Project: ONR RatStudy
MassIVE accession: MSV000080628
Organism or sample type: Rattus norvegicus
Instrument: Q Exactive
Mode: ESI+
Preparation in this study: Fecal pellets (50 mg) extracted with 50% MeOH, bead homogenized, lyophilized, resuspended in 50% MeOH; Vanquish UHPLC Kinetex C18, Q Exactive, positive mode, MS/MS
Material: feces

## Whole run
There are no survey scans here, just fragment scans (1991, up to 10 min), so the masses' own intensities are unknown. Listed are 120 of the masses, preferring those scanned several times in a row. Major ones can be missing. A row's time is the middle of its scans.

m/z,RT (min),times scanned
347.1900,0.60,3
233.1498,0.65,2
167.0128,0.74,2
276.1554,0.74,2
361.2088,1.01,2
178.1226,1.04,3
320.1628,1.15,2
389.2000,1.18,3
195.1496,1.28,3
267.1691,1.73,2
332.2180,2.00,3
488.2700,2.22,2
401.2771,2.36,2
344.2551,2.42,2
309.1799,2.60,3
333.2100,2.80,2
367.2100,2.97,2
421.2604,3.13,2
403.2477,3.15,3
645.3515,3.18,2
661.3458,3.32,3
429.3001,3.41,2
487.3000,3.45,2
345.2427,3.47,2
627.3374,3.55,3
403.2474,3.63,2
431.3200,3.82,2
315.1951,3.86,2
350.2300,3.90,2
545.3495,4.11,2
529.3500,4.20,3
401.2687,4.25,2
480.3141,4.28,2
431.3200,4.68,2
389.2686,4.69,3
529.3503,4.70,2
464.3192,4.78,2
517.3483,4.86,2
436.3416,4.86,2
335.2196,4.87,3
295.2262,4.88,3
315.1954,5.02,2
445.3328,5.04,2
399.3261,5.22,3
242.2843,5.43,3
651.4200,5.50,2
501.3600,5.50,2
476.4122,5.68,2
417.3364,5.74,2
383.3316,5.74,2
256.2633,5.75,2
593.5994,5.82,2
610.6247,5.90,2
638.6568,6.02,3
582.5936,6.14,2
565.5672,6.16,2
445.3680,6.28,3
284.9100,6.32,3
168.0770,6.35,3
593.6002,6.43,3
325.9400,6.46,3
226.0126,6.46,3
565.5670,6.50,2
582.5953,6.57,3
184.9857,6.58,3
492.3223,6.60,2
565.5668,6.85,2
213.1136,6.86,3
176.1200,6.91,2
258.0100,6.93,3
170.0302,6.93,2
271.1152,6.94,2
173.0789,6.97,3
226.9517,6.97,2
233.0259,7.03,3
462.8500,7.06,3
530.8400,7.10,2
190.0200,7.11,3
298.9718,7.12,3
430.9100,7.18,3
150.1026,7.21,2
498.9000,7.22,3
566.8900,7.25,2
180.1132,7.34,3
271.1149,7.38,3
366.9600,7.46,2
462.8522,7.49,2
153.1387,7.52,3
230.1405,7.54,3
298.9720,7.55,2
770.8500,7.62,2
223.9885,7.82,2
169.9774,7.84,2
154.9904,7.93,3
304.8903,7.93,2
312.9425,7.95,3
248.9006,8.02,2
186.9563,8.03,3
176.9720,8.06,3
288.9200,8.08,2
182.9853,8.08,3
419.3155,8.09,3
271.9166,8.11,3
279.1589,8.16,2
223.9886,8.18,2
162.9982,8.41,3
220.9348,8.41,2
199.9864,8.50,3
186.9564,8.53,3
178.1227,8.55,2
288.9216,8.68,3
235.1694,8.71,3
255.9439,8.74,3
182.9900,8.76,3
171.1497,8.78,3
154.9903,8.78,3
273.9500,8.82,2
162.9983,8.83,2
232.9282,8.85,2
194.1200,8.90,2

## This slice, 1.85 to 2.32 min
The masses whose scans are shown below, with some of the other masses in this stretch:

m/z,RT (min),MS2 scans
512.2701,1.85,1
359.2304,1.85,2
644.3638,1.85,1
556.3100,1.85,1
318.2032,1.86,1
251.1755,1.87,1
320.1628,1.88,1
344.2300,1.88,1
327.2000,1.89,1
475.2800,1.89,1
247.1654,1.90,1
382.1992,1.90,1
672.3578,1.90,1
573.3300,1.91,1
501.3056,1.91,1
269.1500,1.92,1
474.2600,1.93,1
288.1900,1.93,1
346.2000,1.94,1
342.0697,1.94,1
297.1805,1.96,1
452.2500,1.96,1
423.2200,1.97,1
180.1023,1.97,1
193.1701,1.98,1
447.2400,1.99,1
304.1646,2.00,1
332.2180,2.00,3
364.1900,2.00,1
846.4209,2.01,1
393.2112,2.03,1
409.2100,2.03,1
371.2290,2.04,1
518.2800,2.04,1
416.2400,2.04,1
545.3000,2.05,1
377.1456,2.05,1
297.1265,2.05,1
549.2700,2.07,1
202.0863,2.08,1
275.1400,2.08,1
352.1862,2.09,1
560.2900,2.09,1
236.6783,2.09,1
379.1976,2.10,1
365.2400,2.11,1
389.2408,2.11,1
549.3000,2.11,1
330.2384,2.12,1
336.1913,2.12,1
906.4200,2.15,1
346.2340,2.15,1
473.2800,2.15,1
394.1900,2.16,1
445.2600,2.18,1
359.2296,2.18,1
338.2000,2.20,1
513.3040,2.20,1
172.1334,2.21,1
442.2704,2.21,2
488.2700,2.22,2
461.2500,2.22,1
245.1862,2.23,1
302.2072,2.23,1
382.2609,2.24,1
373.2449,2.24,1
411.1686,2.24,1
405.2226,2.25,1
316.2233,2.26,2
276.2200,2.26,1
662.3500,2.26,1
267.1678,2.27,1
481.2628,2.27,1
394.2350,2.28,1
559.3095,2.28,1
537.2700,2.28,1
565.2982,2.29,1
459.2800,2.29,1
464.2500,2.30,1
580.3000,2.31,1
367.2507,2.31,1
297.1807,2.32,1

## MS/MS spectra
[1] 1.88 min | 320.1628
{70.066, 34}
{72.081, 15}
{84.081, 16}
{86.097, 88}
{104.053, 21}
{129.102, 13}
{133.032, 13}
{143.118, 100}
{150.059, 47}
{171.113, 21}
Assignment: Ion C13H26N3O4S+, likely [M+H]+ of C13H25N3O4S; structure open.
Peak assignments: m/z 70.066 C4H8N+; m/z 72.081 C4H10N+; m/z 84.081 C5H10N+; m/z 86.097 C5H12N+; m/z 104.053 C4H10NS+; m/z 129.102 C6H13N2O+ loss of C7H13NO3S; m/z 133.032 C5H9O2S+ loss of C8H17N3O2; m/z 143.118 C7H15N2O+ loss of C6H11NO3S; m/z 150.059 C5H12NO2S+ loss of C8H14N2O2; m/z 171.113 C8H15N2O2+ loss of C5H11NO2S
Ranked candidates for C13H25N3O4S [M+H]+: Gly-Ile-Met, CCC(C)C(NC(=O)CN)C(=O)NC(CCSC)C(=O)O 0.18; none of these 0.82

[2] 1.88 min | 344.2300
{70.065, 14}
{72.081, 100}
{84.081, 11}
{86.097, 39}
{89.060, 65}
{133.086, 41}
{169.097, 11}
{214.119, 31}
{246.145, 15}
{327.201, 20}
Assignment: Composition C14H34NO8+; not identified further. Class: Organooxygen compounds.
Peak assignments: m/z 89.060 C4H9O2+; m/z 133.086 C6H13O3+; m/z 327.201 C14H31O8+ loss of NH3

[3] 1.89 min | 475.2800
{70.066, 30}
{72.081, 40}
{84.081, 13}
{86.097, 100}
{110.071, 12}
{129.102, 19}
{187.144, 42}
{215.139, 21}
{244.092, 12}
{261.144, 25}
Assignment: Ion C21H39N4O8+, likely [M+H]+ of C21H38N4O8; structure open.
Peak assignments: m/z 70.066 C4H8N+; m/z 72.081 C4H10N+; m/z 84.081 C5H10N+; m/z 86.097 C5H12N+; m/z 110.071 C5H8N3+; m/z 129.102 C6H13N2O+; m/z 187.144 C9H19N2O2+; m/z 215.139 C10H19N2O3+; m/z 244.092 C9H14N3O5+; m/z 261.144 C11H21N2O5+

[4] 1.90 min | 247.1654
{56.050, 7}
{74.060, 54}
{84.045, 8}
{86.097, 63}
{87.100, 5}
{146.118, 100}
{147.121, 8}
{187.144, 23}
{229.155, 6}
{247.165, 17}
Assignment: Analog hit: Thr-Ile | CCC(C)C(NC(=O)C(N)C(C)O)C(=O)O | [M+H]+ | delta +14.0157 | +CH2. Ion C11H23N2O4+, neutral C11H22N2O4. Most simply one more CH2 (methylated form or homolog), position undetermined. The formula is firmer than the structure.
Peak assignments: m/z 56.050 C3H6N+ loss of C8H17NO4; m/z 74.060 C3H8NO+ loss of C8H15NO3; m/z 84.045 C4H6NO+ loss of C7H17NO3; m/z 86.097 C5H12N+ loss of C6H11NO4; m/z 146.118 C7H16NO2+ loss of C4H7NO2; m/z 187.144 C9H19N2O2+ loss of C2H4O2; m/z 229.155 C11H21N2O3+ loss of H2O; m/z 247.165 C11H23N2O4+ precursor

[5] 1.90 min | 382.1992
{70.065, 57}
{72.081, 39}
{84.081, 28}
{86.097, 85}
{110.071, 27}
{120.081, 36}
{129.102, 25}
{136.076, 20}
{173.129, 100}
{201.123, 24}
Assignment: Ion C18H28N3O6+, likely [M+H]+ of C18H27N3O6; structure open.
Peak assignments: m/z 70.065 C4H8N+; m/z 72.081 C4H10N+; m/z 84.081 C5H10N+; m/z 86.097 C5H12N+; m/z 110.071 C5H8N3+; m/z 120.081 C8H10N+; m/z 129.102 C6H13N2O+; m/z 136.076 C8H10NO+; m/z 173.129 C8H17N2O2+; m/z 201.123 C9H17N2O3+ loss of C9H11NO3

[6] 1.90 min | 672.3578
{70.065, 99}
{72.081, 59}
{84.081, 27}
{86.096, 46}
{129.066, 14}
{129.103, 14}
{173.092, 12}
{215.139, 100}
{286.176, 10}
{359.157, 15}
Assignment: Fragments with one fitting formula: 173.092 C7H13N2O3+, 129.103 C6H13N2O+, 129.066 C5H9N2O2+, 86.096 C5H12N+, 84.081 C5H10N+, 72.081 C4H10N+, 70.065 C4H8N+. Possible markers: 86.096 (leucine or isoleucine immonium), 84.081 (lysine or pipecolate immonium), 70.065 (proline immonium). No formula scored well. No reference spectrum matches.

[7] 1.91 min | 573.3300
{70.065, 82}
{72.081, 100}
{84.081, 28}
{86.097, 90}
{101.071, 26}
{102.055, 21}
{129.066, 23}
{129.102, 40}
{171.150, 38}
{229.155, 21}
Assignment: Fragments with one fitting formula: 171.150 C9H19N2O+, 129.066 C5H9N2O2+, 102.055 C4H8NO2+, 101.071 C4H9N2O+, 86.097 C5H12N+, 84.081 C5H10N+, 72.081 C4H10N+, 70.065 C4H8N+. Possible markers: 86.097 (leucine or isoleucine immonium), 84.081 (lysine or pipecolate immonium), 70.065 (proline immonium). No formula scored well. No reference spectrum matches.

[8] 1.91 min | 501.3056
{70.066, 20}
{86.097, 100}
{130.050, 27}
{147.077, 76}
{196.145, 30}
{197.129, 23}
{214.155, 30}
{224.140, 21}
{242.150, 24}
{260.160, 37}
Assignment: Ion C22H41N6O7+, likely [M+H]+ of C22H40N6O7; structure open. Class: Polypeptides.
Peak assignments: m/z 70.066 C4H8N+; m/z 86.097 C5H12N+; m/z 130.050 C5H8NO3+; m/z 147.077 C5H11N2O3+; m/z 196.145 C10H18N3O+; m/z 197.129 C10H17N2O2+; m/z 214.155 C10H20N3O2+; m/z 224.140 C11H18N3O2+; m/z 242.150 C11H20N3O3+; m/z 260.160 C11H22N3O4+
Ranked candidates for C22H40N6O7 [M+H]+: CC(C)CC(NC(=O)C(N)CCC(N)=O)C(=O)NC(CC(C)C)C(=O)NC(CCC(N)=O)C(=O)O (in silico) 0.11; CCC(C)C(NC(=O)C(N)CCC(N)=O)C(=O)NC(CC(C)C)C(=O)NC(CCC(N)=O)C(=O)O (in silico) 0.04; none of these 0.85

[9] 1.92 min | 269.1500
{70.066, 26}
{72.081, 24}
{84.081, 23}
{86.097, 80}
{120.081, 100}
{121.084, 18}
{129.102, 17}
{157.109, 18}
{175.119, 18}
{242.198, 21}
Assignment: Best ion formula, uncertain: C13H21N2O4+. Another ion of the same compound would help confirm this.
Peak assignments: m/z 70.066 C4H8N+ loss of C9H13NO4; m/z 72.081 C4H10N+ loss of C9H11NO4; m/z 84.081 C5H10N+ loss of C8H11NO4; m/z 86.097 C5H12N+ loss of C8H9NO4; m/z 120.081 C8H10N+ loss of C5H11NO4; m/z 129.102 C6H13N2O+ loss of C7H8O3

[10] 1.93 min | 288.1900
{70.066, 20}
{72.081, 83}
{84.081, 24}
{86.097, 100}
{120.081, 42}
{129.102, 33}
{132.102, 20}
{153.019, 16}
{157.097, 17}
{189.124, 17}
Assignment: Ion C13H26N3O4+, likely [M+H]+ of C13H25N3O4; structure open.
Peak assignments: m/z 70.066 C4H8N+; m/z 72.081 C4H10N+; m/z 84.081 C5H10N+; m/z 86.097 C5H12N+; m/z 120.081 C8H10N+; m/z 129.102 C6H13N2O+ loss of C7H13NO3; m/z 132.102 C6H14NO2+ loss of C7H12N2O2; m/z 153.019 C7H5O4+; m/z 157.097 C7H13N2O2+ loss of C6H13NO2; m/z 189.124 C8H17N2O3+ loss of C5H9NO

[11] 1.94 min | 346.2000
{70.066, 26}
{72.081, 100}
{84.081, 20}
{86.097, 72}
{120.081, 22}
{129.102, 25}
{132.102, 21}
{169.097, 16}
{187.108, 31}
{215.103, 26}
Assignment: Ion C15H28N3O6+, likely [M+H]+ of C15H27N3O6; structure open. Class: Polypeptides.
Peak assignments: m/z 70.066 C4H8N+; m/z 72.081 C4H10N+; m/z 84.081 C5H10N+; m/z 86.097 C5H12N+; m/z 120.081 C8H10N+; m/z 129.102 C6H13N2O+; m/z 132.102 C6H14NO2+; m/z 169.097 C8H13N2O2+ loss of C7H15NO4; m/z 187.108 C8H15N2O3+ loss of C7H13NO3; m/z 215.103 C9H15N2O4+ loss of C6H13NO2
Ranked candidates for C15H27N3O6 [M+H]+: Val-Asp-Ile, CCC(C)C(NC(=O)C(CC(=O)O)NC(=O)C(N)C(C)C)C(=O)O 0.09; Val-Asp-Leu, CC(C)CC(NC(=O)C(CC(=O)O)NC(=O)C(N)C(C)C)C(=O)O 0.07; none of these 0.84

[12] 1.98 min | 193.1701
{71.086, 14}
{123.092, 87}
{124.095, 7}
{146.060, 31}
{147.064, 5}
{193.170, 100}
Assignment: Composition C12H21N2+; not identified further.
Peak assignments: m/z 71.086 C5H11+ loss of C7H10N2; m/z 123.092 C7H11N2+ loss of C5H10; m/z 193.170 C12H21N2+ precursor

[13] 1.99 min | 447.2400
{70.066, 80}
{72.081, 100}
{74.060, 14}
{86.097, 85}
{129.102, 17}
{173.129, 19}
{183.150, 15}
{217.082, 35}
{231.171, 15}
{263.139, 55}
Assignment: Best ion formula, uncertain: C18H35N6O5S+. This spectrum alone may not be enough to confirm it.
Peak assignments: m/z 70.066 C4H8N+; m/z 72.081 C4H10N+; m/z 74.060 C3H8NO+; m/z 86.097 C5H12N+; m/z 129.102 C6H13N2O+; m/z 173.129 C8H17N2O2+; m/z 183.150 C10H19N2O+; m/z 231.171 C11H23N2O3+; m/z 263.139 C14H19N2O3+

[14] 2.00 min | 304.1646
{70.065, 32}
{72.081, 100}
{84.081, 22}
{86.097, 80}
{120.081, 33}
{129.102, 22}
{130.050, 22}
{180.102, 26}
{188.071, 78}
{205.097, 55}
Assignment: [M+H]+ of C16H21N3O3. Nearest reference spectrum Val-trp, CC(C)C(N)C(=O)NC(Cc1c[nH]c2ccccc12)C(=O)O; the fit is partial, so an isomer is as likely.
Peak assignments: m/z 70.065 C4H8N+; m/z 72.081 C4H10N+; m/z 84.081 C5H10N+; m/z 86.097 C5H12N+; m/z 120.081 C8H10N+ loss of C8H12N2O3; m/z 129.102 C6H13N2O+ loss of C10H9NO2; m/z 180.102 C10H14NO2+ loss of C6H8N2O; m/z 188.071 C11H10NO2+ loss of C5H12N2O; m/z 205.097 C11H13N2O2+ loss of C5H9NO

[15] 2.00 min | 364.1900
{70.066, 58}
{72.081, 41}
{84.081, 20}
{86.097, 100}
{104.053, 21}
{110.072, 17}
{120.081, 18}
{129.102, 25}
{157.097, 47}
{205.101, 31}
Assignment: Fragments with one fitting formula: 120.081 C8H10N+, 86.097 C5H12N+, 84.081 C5H10N+, 72.081 C4H10N+, 70.066 C4H8N+. Possible markers: 120.081 (phenylalanine immonium), 86.097 (leucine or isoleucine immonium), 84.081 (lysine or pipecolate immonium). Formula candidates: C15H30N3O5S+, score 0.14. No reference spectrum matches.

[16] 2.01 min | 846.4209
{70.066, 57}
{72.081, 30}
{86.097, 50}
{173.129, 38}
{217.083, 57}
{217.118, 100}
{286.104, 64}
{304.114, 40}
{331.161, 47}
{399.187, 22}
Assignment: Ion C35H60N9O15+, likely [M+H]+ of C35H59N9O15; structure open.
Peak assignments: m/z 70.066 C4H8N+; m/z 72.081 C4H10N+; m/z 86.097 C5H12N+; m/z 173.129 C8H17N2O2+

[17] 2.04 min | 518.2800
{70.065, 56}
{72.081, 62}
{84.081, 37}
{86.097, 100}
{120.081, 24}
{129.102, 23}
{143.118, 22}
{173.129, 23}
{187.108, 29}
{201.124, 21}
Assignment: Ion C22H40N5O9+, likely [M+H]+ of C22H39N5O9; structure open. A better scan would help confirm this.
Peak assignments: m/z 70.065 C4H8N+; m/z 72.081 C4H10N+; m/z 84.081 C5H10N+; m/z 86.097 C5H12N+; m/z 120.081 C8H10N+; m/z 129.102 C6H13N2O+; m/z 143.118 C7H15N2O+; m/z 173.129 C8H17N2O2+; m/z 187.108 C8H15N2O3+; m/z 201.124 C9H17N2O3+

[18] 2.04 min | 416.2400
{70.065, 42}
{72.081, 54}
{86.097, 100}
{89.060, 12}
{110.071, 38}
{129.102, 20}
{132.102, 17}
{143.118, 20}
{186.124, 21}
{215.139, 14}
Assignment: Fragments with one fitting formula: 89.060 C4H9O2+, 86.097 C5H12N+, 72.081 C4H10N+, 70.065 C4H8N+. Possible markers: 86.097 (leucine or isoleucine immonium), 70.065 (proline immonium). Formula candidates: C19H34N3O7+, score 0.15. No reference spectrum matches.

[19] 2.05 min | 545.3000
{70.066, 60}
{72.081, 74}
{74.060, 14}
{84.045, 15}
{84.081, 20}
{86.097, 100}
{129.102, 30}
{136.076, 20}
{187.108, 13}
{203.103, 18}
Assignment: Fragments with one fitting formula: 86.097 C5H12N+, 84.081 C5H10N+, 84.045 C4H6NO+, 74.060 C3H8NO+, 72.081 C4H10N+, 70.066 C4H8N+. Possible markers: 86.097 (leucine or isoleucine immonium), 84.081 (lysine or pipecolate immonium), 70.066 (proline immonium). No formula scored well. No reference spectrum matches.

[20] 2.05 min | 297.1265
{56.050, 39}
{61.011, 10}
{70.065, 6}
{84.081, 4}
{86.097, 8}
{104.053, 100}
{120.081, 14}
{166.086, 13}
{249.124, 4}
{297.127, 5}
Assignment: Putatively H-Met-Phe-OH (C14H20N2O3S, [M+H]+): CSCCC(N)C(=O)NC(Cc1ccccc1)C(=O)O. (Organic acids and derivatives > Carboxylic acids and derivatives).
Peak assignments: m/z 56.050 C3H6N+; m/z 61.011 C2H5S+; m/z 70.065 C4H8N+; m/z 84.081 C5H10N+; m/z 86.097 C5H12N+; m/z 104.053 C4H10NS+ from *C(N)CCSC; m/z 120.081 C8H10N+ phenylalanine immonium; m/z 166.086 C9H12NO2+ from *NC(Cc1ccccc1)C(=O)O; m/z 249.124 C13H17N2O3+ loss of CH4S; m/z 297.127 C14H21N2O3S+ precursor

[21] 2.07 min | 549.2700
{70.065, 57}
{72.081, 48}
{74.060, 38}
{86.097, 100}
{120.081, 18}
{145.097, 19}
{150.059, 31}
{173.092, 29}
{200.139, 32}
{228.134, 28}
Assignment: Fragments with one fitting formula: 145.097 C6H13N2O2+, 120.081 C8H10N+, 86.097 C5H12N+, 74.060 C3H8NO+, 72.081 C4H10N+, 70.065 C4H8N+. Possible markers: 120.081 (phenylalanine immonium), 86.097 (leucine or isoleucine immonium), 70.065 (proline immonium). No formula scored well. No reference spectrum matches.

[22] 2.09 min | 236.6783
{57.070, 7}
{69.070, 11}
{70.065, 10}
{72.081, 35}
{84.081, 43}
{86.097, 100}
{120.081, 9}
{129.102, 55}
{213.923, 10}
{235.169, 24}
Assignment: No formula scored well. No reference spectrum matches.

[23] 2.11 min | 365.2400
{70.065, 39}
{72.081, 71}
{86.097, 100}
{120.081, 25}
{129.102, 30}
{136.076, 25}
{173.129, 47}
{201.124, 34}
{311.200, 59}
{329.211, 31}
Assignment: Fragments with one fitting formula: 120.081 C8H10N+, 86.097 C5H12N+, 72.081 C4H10N+, 70.065 C4H8N+. Possible markers: 120.081 (phenylalanine immonium), 86.097 (leucine or isoleucine immonium), 70.065 (proline immonium). No formula scored well. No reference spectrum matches.

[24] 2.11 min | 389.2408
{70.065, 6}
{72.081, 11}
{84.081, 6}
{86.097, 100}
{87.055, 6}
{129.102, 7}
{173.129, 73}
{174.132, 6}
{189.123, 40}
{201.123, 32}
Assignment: Ion C17H33N4O6+, likely [M+H]+ of C17H32N4O6; structure open.
Peak assignments: m/z 70.065 C4H8N+; m/z 72.081 C4H10N+; m/z 84.081 C5H10N+; m/z 86.097 C5H12N+; m/z 87.055 C3H7N2O+; m/z 129.102 C6H13N2O+; m/z 173.129 C8H17N2O2+; m/z 189.123 C8H17N2O3+; m/z 201.123 C9H17N2O3+ loss of C8H16N2O3
Ranked candidates for C17H32N4O6 [M+H]+: CC(C)CC(NC(=O)C(N)CO)C(=O)NC(CC(C)C)C(=O)NCC(=O)O (in silico) 0.12; CCC(C)C(NC(=O)C(N)CO)C(=O)NC(CC(C)C)C(=O)NCC(=O)O (in silico) 0.03; none of these 0.85

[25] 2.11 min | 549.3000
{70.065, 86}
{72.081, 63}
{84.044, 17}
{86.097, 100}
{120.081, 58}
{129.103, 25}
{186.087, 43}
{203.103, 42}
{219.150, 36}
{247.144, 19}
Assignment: Fragments with one fitting formula: 120.081 C8H10N+, 86.097 C5H12N+, 84.044 C4H6NO+, 72.081 C4H10N+, 70.065 C4H8N+. Possible markers: 120.081 (phenylalanine immonium), 86.097 (leucine or isoleucine immonium), 84.044 (glutamate or glutamine fragment). Formula candidates: C29H45N2O6S+, score 0.39. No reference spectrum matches.

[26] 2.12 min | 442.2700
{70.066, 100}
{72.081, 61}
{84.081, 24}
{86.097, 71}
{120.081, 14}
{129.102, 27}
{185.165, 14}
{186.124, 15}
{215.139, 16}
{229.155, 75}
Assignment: Ion C25H36N3O4+, likely [M+H]+ of C25H35N3O4; structure open. A better scan would help confirm this.
Peak assignments: m/z 70.066 C4H8N+; m/z 72.081 C4H10N+; m/z 84.081 C5H10N+; m/z 86.097 C5H12N+; m/z 120.081 C8H10N+; m/z 129.102 C6H13N2O+; m/z 185.165 C10H21N2O+; m/z 186.124 C8H16N3O2+; m/z 215.139 C10H19N2O3+; m/z 229.155 C11H21N2O3+
Ranked candidates for C25H35N3O4 [M+H]+: NCCCCN(CCCNC(=O)CCc1ccc(O)cc1)C(=O)CCc1ccc(O)cc1 (in silico) 0.12; none of these 0.88

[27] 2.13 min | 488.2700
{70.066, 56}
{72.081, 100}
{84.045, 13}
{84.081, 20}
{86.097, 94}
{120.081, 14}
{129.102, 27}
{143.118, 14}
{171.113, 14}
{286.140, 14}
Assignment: Ion C21H38N5O8+, likely [M+H]+ of C21H37N5O8; structure open.
Peak assignments: m/z 70.066 C4H8N+; m/z 72.081 C4H10N+; m/z 84.045 C4H6NO+; m/z 84.081 C5H10N+; m/z 86.097 C5H12N+; m/z 120.081 C8H10N+; m/z 129.102 C6H13N2O+; m/z 143.118 C7H15N2O+; m/z 171.113 C8H15N2O2+; m/z 286.140 C12H20N3O5+

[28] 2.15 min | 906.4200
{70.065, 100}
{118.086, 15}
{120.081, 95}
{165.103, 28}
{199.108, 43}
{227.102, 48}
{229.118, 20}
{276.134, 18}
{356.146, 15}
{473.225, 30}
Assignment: Fragments with one fitting formula: 120.081 C8H10N+, 118.086 C5H12NO2+, 70.065 C4H8N+. Possible markers: 120.081 (phenylalanine immonium), 70.065 (proline immonium). No formula scored well. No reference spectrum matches.

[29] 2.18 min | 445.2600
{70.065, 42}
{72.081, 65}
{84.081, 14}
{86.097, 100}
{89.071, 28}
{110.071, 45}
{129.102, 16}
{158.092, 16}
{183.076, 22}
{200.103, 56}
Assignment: Fragments with one fitting formula: 89.071 C3H9N2O+, 86.097 C5H12N+, 84.081 C5H10N+, 72.081 C4H10N+, 70.065 C4H8N+. Possible markers: 86.097 (leucine or isoleucine immonium), 70.065 (proline immonium). No formula scored well. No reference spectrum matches.

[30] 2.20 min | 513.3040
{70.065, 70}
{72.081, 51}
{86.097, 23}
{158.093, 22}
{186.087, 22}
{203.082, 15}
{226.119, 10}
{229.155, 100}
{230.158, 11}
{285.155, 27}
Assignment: Ion C23H41N6O7+, likely [M+H]+ of C23H40N6O7; structure open. A better scan would help confirm this.
Peak assignments: m/z 70.065 C4H8N+; m/z 72.081 C4H10N+; m/z 86.097 C5H12N+; m/z 158.093 C6H12N3O2+; m/z 186.087 C7H12N3O3+; m/z 203.082 C11H11N2O2+; m/z 226.119 C10H16N3O3+; m/z 229.155 C11H21N2O3+; m/z 285.155 C12H21N4O4+
Ranked candidates for C23H40N6O7 [M+H]+: CCC(C)C(NC(=O)C1CCCN1C(=O)C(NC(=O)C(C)NC(=O)C(N)CC(N)=O)C(C)C)C(=O)O (in silico) 0.08; CC(C)CC(NC(=O)C1CCCN1C(=O)C(NC(=O)C(C)NC(=O)C(N)CC(N)=O)C(C)C)C(=O)O (in silico) 0.03; none of these 0.89

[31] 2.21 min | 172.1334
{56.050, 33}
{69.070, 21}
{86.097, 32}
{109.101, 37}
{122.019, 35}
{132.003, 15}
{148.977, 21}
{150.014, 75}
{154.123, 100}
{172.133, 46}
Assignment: Ion C9H18NO2+, likely [M+H]+ of C9H17NO2; structure open. A better scan would help confirm this.
Peak assignments: m/z 56.050 C3H6N+ loss of C6H12O2; m/z 69.070 C5H9+ loss of C4H9NO2; m/z 86.097 C5H12N+ loss of C4H6O2; m/z 109.101 C8H13+ loss of CH5NO2; m/z 154.123 C9H16NO+ loss of H2O; m/z 172.133 C9H18NO2+ precursor

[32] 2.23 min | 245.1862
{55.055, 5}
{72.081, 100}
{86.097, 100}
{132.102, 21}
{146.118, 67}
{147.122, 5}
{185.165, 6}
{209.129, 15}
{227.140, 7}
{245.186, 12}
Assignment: Ion C12H25N2O3+, likely [M+H]+ of C12H24N2O3; structure open. Class: Carboxylic acids and derivatives.
Peak assignments: m/z 55.055 C4H7+ loss of C8H18N2O3; m/z 72.081 C4H10N+ loss of C8H15NO3; m/z 86.097 C5H12N+ loss of C7H13NO3; m/z 132.102 C6H14NO2+ loss of C6H11NO; m/z 146.118 C7H16NO2+ loss of C5H9NO; m/z 185.165 C10H21N2O+ loss of C2H4O2; m/z 245.186 C12H25N2O3+ precursor

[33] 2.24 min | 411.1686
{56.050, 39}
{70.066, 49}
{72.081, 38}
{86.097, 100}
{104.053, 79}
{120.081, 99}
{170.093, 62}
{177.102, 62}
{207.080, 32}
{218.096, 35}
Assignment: Ion C18H27N4O5S+, likely [M+H]+ of C18H26N4O5S; structure open. Class: Polypeptides.
Peak assignments: m/z 56.050 C3H6N+; m/z 70.066 C4H8N+; m/z 72.081 C4H10N+; m/z 86.097 C5H12N+; m/z 104.053 C4H10NS+; m/z 120.081 C8H10N+; m/z 170.093 C7H12N3O2+; m/z 177.102 C10H13N2O+

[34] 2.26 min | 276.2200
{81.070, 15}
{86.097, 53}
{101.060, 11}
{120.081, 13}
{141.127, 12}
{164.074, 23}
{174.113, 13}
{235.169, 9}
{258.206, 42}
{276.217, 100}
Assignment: Best ion formula, uncertain: C14H30NO4+.
Peak assignments: m/z 81.070 C6H9+; m/z 86.097 C5H12N+ loss of C9H18O4; m/z 101.060 C5H9O2+ loss of C9H21NO2; m/z 120.081 C8H10N+; m/z 141.127 C9H17O+ loss of C5H13NO3; m/z 174.113 C8H16NO3+ loss of C6H14O; m/z 258.206 C14H28NO3+ loss of H2O; m/z 276.217 C14H30NO4+ precursor

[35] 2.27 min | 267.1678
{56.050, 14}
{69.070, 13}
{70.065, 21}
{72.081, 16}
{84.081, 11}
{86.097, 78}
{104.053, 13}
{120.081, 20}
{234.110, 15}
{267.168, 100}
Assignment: Elutes with scan 32, and the two masses fit one molecule, C12H24N2O3, as [M+H]+ there and [M+Na]+ here. So this ion is probably C12H24N2NaO3+.
Peak assignments: m/z 56.050 C3H6N+; m/z 69.070 C5H9+ loss of C7H15N2NaO3; m/z 70.065 C4H8N+ loss of C8H16NNaO3; m/z 72.081 C4H10N+ loss of C8H14NNaO3; m/z 84.081 C5H10N+ loss of C7H14NNaO3; m/z 86.097 C5H12N+ loss of C7H12NNaO3; m/z 120.081 C8H10N+; m/z 267.168 C12H24N2NaO3+ precursor

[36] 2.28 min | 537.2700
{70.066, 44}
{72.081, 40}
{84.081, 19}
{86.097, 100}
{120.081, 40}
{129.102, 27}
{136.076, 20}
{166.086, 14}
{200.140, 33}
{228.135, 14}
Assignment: Fragments with one fitting formula: 120.081 C8H10N+, 86.097 C5H12N+, 84.081 C5H10N+, 72.081 C4H10N+, 70.066 C4H8N+. Possible markers: 120.081 (phenylalanine immonium), 86.097 (leucine or isoleucine immonium), 84.081 (lysine or pipecolate immonium). No formula scored well. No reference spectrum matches.

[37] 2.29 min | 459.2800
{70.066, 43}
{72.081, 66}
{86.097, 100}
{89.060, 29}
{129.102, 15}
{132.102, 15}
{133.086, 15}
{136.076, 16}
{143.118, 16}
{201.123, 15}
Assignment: Ion C21H39N4O7+, likely [M+H]+ of C21H38N4O7; structure open.
Peak assignments: m/z 70.066 C4H8N+; m/z 72.081 C4H10N+; m/z 86.097 C5H12N+; m/z 89.060 C4H9O2+; m/z 129.102 C6H13N2O+; m/z 132.102 C6H14NO2+; m/z 133.086 C6H13O3+; m/z 136.076 C8H10NO+; m/z 143.118 C7H15N2O+; m/z 201.123 C9H17N2O3+

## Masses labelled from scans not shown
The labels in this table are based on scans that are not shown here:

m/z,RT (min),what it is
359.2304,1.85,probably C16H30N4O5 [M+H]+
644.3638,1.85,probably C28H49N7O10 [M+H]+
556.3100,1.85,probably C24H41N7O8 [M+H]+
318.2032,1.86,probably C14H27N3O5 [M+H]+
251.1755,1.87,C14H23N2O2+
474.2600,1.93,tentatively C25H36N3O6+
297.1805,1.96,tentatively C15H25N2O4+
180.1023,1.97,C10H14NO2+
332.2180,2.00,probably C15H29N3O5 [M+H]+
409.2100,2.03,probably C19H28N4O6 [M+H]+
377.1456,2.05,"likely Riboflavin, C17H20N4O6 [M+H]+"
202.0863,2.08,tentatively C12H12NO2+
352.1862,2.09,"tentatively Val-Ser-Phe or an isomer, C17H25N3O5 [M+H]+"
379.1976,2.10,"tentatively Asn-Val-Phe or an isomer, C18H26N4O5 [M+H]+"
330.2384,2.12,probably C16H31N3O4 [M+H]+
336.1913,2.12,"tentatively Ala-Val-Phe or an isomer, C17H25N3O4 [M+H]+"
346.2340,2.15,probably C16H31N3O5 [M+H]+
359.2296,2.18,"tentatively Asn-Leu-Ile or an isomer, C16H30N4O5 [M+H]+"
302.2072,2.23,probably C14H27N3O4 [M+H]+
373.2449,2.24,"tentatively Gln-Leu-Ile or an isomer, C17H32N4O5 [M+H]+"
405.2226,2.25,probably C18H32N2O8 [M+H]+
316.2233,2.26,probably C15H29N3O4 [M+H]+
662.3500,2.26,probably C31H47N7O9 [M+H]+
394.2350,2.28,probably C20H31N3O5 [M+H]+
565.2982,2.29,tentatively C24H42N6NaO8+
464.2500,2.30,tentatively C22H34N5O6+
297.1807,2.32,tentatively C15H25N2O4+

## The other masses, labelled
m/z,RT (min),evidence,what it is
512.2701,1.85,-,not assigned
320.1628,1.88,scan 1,probably C13H25N3O4S [M+H]+
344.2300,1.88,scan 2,C14H34NO8+
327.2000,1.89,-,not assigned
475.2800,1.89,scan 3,probably C21H38N4O8 [M+H]+
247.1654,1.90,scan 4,probably C11H22N2O4 [M+H]+
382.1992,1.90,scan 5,probably C18H27N3O6 [M+H]+
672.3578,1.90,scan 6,not assigned
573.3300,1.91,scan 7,not assigned
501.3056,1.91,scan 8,probably C22H40N6O7 [M+H]+
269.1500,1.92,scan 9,tentatively C13H21N2O4+
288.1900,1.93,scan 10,probably C13H25N3O4 [M+H]+
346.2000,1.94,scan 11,probably C15H27N3O6 [M+H]+
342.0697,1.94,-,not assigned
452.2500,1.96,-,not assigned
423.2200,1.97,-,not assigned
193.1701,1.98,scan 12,C12H21N2+
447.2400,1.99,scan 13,tentatively C18H35N6O5S+
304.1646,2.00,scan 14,"tentatively Val-trp or an isomer, C16H21N3O3 [M+H]+"
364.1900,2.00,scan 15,not assigned
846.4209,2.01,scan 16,probably C35H59N9O15 [M+H]+
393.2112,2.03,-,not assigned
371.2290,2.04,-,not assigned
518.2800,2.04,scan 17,probably C22H39N5O9 [M+H]+
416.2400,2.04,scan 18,not assigned
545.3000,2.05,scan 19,not assigned
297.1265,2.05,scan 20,"putatively H-Met-Phe-OH, C14H20N2O3S [M+H]+"
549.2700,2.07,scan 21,not assigned
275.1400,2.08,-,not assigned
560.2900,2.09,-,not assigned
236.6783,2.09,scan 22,not assigned
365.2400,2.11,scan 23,not assigned
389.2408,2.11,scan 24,probably C17H32N4O6 [M+H]+
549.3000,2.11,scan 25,not assigned
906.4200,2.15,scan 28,not assigned
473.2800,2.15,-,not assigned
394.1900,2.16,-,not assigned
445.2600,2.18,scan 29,not assigned
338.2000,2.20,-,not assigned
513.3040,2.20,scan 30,probably C23H40N6O7 [M+H]+
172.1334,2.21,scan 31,probably C9H17NO2 [M+H]+
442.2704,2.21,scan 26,probably C25H35N3O4 [M+H]+
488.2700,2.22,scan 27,probably C21H37N5O8 [M+H]+
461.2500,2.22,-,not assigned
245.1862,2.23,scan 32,probably C12H24N2O3 [M+H]+
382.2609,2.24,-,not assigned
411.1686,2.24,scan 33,probably C18H26N4O5S [M+H]+
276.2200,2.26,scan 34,tentatively C14H30NO4+
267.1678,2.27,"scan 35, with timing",probably [M+Na]+ of the molecule that gives 245.1862 (C12H24N2O3)
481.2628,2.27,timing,probably [M+Na]+ of the molecule that gives 459.2800 (C21H38N4O7)
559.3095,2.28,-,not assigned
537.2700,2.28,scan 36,not assigned
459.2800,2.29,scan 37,probably C21H38N4O7 [M+H]+
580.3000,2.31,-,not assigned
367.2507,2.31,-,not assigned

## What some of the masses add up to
- At 2.23 min, 2 masses probably come from one molecule, C12H24N2O3: 245.1862 [M+H]+ and 267.1678 [M+Na]+.
- At 2.29 min, 2 masses probably come from one molecule, C21H38N4O7: 459.2800 [M+H]+ and 481.2628 [M+Na]+.